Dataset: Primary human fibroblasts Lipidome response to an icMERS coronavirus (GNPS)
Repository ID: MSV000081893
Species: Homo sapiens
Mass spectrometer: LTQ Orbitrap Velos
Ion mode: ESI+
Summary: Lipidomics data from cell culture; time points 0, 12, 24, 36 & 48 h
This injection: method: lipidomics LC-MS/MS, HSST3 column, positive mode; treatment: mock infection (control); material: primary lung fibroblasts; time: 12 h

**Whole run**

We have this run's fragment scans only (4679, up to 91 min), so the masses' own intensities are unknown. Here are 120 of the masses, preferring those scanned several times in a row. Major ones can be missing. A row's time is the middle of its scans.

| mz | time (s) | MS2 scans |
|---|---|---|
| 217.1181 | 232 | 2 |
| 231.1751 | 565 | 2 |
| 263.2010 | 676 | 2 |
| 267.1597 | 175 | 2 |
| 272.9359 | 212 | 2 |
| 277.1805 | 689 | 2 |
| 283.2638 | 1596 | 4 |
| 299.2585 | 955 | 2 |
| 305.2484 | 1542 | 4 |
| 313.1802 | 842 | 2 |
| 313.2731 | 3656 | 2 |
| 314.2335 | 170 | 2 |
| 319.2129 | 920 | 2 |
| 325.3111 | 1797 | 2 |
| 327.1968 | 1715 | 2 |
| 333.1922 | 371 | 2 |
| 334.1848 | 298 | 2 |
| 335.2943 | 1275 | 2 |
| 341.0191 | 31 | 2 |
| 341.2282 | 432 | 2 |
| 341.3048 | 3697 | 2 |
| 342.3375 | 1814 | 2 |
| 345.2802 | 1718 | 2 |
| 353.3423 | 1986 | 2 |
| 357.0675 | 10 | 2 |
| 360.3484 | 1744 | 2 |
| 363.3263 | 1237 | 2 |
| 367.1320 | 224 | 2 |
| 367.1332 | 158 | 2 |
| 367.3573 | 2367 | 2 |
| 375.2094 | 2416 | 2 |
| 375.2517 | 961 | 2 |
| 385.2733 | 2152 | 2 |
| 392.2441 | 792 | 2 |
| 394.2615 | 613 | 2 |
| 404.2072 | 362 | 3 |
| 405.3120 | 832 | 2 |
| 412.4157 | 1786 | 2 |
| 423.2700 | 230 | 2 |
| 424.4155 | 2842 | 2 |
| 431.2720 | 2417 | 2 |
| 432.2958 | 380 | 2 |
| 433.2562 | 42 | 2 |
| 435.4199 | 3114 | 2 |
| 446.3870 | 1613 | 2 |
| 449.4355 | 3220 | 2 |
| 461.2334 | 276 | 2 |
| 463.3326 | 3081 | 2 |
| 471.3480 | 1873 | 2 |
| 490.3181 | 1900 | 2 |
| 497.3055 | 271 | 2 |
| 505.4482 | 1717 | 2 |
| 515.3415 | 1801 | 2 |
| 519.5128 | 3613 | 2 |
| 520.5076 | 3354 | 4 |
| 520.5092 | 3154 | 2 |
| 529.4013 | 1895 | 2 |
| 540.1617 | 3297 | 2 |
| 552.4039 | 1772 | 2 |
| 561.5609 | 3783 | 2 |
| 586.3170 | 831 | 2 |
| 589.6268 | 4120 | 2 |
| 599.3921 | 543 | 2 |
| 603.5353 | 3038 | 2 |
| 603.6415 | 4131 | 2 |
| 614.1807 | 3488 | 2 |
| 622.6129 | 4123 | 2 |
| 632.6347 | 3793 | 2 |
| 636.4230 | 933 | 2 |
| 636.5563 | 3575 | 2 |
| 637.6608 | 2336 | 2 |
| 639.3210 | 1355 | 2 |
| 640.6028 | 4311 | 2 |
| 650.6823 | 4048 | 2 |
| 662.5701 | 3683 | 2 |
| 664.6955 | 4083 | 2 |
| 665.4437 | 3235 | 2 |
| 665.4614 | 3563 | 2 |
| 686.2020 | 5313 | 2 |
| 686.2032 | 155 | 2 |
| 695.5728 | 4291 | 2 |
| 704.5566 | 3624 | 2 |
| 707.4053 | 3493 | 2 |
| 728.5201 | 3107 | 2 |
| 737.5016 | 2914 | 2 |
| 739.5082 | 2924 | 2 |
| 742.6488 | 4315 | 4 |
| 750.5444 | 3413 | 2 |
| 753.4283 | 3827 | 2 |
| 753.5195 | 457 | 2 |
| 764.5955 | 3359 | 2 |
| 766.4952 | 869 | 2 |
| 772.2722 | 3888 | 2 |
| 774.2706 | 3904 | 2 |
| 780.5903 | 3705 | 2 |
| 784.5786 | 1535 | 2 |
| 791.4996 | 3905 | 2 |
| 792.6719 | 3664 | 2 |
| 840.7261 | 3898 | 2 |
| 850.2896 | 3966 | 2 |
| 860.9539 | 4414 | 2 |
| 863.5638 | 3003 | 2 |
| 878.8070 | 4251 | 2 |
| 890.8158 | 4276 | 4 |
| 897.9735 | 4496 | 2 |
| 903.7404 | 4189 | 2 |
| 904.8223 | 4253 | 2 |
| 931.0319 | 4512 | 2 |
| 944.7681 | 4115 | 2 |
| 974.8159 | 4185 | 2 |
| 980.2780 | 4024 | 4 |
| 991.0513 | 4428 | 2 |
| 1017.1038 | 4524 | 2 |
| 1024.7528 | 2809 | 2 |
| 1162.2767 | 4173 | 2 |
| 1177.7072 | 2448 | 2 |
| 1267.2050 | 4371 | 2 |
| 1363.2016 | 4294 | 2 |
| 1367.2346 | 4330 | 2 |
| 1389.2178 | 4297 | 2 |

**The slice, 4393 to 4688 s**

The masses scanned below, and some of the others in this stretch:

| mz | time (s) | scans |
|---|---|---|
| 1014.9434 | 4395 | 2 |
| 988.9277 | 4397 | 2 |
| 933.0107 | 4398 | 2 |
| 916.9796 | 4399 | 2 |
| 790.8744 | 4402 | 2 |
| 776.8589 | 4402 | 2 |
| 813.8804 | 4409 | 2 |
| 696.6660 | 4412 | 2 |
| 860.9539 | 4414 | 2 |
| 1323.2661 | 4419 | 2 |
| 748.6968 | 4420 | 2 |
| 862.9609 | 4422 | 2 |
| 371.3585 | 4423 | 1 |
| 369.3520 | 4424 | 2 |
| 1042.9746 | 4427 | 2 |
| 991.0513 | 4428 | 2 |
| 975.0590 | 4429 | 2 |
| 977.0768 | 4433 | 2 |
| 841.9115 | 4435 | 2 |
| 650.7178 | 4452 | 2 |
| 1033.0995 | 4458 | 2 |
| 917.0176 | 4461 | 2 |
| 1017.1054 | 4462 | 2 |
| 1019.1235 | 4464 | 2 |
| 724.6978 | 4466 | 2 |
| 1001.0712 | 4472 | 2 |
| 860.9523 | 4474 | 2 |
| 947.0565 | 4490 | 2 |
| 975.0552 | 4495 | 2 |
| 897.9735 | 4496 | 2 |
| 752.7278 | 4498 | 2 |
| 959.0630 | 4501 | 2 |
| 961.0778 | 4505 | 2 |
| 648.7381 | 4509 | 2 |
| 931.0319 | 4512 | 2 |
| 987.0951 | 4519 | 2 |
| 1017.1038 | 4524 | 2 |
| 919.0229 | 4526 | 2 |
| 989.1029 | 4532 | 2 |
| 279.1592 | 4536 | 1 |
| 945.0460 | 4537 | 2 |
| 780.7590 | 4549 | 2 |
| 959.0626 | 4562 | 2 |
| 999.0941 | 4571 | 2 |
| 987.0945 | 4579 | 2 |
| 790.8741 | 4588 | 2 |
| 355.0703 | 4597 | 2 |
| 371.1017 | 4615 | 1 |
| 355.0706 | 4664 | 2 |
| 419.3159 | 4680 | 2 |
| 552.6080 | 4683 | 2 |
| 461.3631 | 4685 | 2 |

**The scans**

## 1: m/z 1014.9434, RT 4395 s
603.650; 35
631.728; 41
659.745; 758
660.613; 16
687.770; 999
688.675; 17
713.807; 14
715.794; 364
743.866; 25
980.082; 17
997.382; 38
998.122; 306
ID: Composition C65H124NO6+; not identified further. (p = 0.96). Class: Glycerolipids.
Assigned peaks: m/z 687.770 C49H99+; m/z 659.745 C47H95+

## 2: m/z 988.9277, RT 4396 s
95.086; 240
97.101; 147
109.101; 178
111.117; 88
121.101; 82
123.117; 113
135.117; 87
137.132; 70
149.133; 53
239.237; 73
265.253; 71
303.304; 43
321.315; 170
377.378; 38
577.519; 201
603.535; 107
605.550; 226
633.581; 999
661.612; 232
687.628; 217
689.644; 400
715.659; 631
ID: Lipid: TG 60:2 (C63H118O6, [M+NH4]+).
Assigned peaks: m/z 715.659 C47H87O4+; m/z 689.644 C45H85O4+; m/z 687.628 C45H83O4+; m/z 661.612 C43H81O4+; m/z 633.581 C41H77O4+; m/z 605.550 C39H73O4+; m/z 603.535 C39H71O4+; m/z 577.519 C37H69O4+; m/z 321.315 C22H41O+; m/z 303.304 C22H39+; m/z 265.253 C18H33O+; m/z 239.237 C16H31O+; m/z 149.133 C11H17+; m/z 137.132 C10H17+; m/z 135.117 C10H15+; m/z 123.117 C9H15+; m/z 121.101 C9H13+; m/z 111.117 C8H15+; m/z 109.101 C8H13+; m/z 97.101 C7H13+; m/z 95.086 C7H11+

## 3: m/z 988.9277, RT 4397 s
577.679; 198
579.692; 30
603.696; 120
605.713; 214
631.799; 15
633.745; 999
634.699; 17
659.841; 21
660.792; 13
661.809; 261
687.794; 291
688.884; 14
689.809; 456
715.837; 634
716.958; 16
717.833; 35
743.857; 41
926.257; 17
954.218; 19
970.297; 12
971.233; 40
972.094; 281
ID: Ion formula probably C63H122NO6+. A better scan would help confirm this.

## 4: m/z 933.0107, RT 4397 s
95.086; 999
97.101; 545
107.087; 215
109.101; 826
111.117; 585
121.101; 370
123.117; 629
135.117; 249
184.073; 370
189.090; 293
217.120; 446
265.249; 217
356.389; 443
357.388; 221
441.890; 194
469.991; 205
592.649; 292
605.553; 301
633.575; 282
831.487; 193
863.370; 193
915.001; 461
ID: Neutral losses: H2O to 915.001. Low-mass fragments fit 135.117 C10H15+, 123.117 C9H15+, 121.101 C9H13+, 111.117 C8H15+, 109.101 C8H13+, 107.087 C8H11+, 97.101 C7H13+, 95.086 C7H11+. No formula scored well. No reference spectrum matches.

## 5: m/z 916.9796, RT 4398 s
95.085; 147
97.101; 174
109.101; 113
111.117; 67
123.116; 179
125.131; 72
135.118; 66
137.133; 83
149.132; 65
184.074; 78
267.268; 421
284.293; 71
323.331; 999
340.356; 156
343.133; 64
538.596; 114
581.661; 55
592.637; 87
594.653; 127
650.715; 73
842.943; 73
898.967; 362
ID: Neutral losses: H2O to 898.967. Low-mass fragments fit 149.132 C11H17+, 137.133 C10H17+, 123.116 C9H15+, 111.117 C8H15+, 109.101 C8H13+, 97.101 C7H13+, 95.085 C7H11+. No formula scored well. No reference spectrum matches.

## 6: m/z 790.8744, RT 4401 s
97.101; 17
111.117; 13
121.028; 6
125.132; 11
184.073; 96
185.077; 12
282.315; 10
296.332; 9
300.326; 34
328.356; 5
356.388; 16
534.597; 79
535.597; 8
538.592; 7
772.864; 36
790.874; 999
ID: Neutral losses: H2O to 772.864. Low-mass fragments fit 125.132 C9H17+, 111.117 C8H15+, 97.101 C7H13+. No formula scored well. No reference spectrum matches.

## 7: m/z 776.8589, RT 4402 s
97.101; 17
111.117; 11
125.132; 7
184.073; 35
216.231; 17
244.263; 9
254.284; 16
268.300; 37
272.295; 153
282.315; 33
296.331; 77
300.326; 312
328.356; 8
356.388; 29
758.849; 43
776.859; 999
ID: Neutral losses: H2O to 758.849. Low-mass fragments fit 97.101 C7H13+. No formula scored well. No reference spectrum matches.

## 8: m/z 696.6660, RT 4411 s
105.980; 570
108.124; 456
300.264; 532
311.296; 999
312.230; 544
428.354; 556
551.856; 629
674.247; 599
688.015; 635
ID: Ion formula probably C47H86NO2+.

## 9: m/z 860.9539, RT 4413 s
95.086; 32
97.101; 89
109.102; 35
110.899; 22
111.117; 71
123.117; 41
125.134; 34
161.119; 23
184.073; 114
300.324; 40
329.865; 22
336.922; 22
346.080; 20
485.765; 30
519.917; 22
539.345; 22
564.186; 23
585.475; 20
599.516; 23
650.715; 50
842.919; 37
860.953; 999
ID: Low-mass fragments fit 123.117 C9H15+, 111.117 C8H15+, 109.102 C8H13+, 97.101 C7H13+, 95.086 C7H11+. No formula scored well. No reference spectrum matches.

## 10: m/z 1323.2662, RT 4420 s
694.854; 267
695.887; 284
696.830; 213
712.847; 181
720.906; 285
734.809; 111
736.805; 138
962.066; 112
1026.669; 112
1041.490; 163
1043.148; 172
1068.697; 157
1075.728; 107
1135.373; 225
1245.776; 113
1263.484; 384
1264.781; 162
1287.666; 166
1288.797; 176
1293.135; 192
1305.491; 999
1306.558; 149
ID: Ion formula probably C90H164NO4+. This ion alone may not settle the call. Some main peaks are unassigned, so the spectrum may be mixed.

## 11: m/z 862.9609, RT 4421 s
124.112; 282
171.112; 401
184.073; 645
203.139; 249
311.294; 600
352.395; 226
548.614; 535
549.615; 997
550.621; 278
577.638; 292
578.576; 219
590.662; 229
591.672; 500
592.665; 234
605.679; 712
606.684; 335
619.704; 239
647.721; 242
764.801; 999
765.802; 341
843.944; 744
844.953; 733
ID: Neutral losses: H2O to 844.953. Low-mass fragments fit 124.112 C8H14N+. No formula scored well. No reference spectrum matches.

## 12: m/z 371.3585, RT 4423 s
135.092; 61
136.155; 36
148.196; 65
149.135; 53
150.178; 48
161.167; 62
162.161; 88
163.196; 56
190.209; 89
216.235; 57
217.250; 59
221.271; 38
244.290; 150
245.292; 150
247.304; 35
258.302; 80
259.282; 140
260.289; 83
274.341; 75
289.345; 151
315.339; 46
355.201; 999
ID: Ion formula probably C27H45+. What was isolated is the M+2 isotope of that ion.

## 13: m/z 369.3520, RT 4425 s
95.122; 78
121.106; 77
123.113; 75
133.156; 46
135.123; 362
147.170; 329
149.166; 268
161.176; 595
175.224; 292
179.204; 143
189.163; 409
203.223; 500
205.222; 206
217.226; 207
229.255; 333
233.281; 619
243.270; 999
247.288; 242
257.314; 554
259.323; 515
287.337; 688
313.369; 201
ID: Composition C27H45+; not identified further. A better scan would help confirm this. Some main peaks are unassigned, so the spectrum may be mixed.

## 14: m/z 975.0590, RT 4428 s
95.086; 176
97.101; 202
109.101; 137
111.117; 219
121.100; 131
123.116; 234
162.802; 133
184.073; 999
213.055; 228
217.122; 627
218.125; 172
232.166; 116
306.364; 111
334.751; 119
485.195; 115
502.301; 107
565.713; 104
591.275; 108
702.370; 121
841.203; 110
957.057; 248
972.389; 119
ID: Low-mass fragments fit 123.116 C9H15+, 111.117 C8H15+, 109.101 C8H13+, 97.101 C7H13+, 95.086 C7H11+. No formula scored well. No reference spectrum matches.

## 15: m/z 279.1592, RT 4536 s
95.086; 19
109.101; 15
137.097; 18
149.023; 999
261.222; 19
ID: Tentatively Dibutyl phthalate, CCCCOC(=O)c1ccccc1C(=O)OCCCC or a related isomer (C16H22O4, [M+H]+). (p = 0.52). Class: Benzene and substituted derivatives.
Assigned peaks: m/z 149.023 C8H5O3+ loss of C8H18O

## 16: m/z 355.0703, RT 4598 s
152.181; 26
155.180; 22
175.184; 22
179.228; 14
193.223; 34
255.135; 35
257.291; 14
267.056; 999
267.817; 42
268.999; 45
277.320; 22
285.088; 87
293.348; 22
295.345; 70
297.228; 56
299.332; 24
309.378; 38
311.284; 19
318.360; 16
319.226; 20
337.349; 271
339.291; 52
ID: Likely siloxane background ion. A better scan would help confirm this. (p = 0.93)

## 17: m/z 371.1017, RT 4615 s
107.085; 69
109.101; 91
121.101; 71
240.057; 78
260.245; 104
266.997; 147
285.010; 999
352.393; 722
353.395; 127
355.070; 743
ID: Low-mass fragments fit 121.101 C9H13+, 109.101 C8H13+, 107.085 C8H11+. No formula scored well. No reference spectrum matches.

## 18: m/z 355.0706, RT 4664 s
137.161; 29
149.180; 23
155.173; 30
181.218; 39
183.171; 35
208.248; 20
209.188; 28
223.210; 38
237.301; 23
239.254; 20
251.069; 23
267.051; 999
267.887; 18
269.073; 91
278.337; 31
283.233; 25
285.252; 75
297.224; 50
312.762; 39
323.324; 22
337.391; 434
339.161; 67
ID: Likely siloxane background ion. A better scan would help confirm this. (p = 0.93)

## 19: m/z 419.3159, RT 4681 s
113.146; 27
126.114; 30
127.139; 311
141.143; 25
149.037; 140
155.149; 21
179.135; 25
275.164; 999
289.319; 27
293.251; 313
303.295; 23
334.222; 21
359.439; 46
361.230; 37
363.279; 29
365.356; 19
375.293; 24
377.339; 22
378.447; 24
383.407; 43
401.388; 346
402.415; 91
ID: Ion formula probably C26H43O4+.

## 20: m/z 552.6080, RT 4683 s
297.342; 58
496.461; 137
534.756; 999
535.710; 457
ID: Ion formula probably C37H78NO+.

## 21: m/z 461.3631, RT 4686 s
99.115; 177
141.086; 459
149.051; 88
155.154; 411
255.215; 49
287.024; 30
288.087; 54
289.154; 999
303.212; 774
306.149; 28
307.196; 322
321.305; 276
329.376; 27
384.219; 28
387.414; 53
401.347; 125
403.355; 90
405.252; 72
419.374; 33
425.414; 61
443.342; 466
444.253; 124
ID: Ion formula probably C29H49O4+. A better scan would help confirm this. Some main peaks are unassigned, so the spectrum may be mixed.

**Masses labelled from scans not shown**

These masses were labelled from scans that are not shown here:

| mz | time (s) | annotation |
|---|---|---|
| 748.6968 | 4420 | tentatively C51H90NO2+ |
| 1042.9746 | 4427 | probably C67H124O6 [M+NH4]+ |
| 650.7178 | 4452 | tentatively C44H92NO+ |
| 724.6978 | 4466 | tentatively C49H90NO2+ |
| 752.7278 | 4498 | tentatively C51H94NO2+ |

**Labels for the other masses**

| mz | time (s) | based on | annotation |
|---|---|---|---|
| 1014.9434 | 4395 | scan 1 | C65H124NO6+ |
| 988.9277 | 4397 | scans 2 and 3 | TG 60:2, C63H118O6 [M+NH4]+ |
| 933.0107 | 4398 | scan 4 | not assigned |
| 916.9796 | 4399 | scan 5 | not assigned |
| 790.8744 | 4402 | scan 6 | not assigned |
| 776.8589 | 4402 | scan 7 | not assigned |
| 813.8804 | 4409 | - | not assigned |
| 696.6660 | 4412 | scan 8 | tentatively C47H86NO2+ |
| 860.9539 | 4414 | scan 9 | not assigned |
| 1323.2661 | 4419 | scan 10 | tentatively C90H164NO4+ (the spectrum may be mixed) |
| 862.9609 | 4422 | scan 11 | not assigned |
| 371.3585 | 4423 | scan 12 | perhaps an isotope peak of C27H45+ |
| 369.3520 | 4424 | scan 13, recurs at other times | probably C27H45+ (the spectrum may be mixed) (perhaps background, or a peak's tail) |
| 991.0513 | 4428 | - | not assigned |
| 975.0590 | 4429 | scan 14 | not assigned |
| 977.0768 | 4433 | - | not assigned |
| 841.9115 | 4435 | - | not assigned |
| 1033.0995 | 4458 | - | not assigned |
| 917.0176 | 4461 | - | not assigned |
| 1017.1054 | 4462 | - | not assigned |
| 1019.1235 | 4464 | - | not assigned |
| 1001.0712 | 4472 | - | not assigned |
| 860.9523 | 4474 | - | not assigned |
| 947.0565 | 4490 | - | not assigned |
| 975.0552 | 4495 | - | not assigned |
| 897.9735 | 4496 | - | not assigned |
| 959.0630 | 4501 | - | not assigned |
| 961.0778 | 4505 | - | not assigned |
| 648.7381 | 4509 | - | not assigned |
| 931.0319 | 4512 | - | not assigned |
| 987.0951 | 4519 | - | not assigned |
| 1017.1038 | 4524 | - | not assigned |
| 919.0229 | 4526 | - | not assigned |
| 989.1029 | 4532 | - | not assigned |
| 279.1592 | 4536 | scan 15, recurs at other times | tentatively Dibutyl phthalate or an isomer, C16H22O4 [M+H]+, usually a lab contaminant (perhaps background, or a peak's tail) |
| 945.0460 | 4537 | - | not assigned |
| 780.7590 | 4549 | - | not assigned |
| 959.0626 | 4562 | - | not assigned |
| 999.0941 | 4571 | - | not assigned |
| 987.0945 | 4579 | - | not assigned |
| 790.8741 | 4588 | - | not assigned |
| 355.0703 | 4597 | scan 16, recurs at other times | probably a siloxane background ion (perhaps background, or a peak's tail) |
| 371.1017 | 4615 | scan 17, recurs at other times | not assigned (perhaps background, or a peak's tail) |
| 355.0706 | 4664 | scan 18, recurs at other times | probably a siloxane background ion (perhaps background, or a peak's tail) |
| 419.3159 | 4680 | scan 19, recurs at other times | tentatively C26H43O4+ (perhaps background, or a peak's tail) |
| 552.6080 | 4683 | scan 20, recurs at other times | tentatively C37H78NO+ (perhaps background, or a peak's tail) |
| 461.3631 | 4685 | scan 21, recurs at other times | tentatively C29H49O4+ (the spectrum may be mixed) (perhaps background, or a peak's tail) |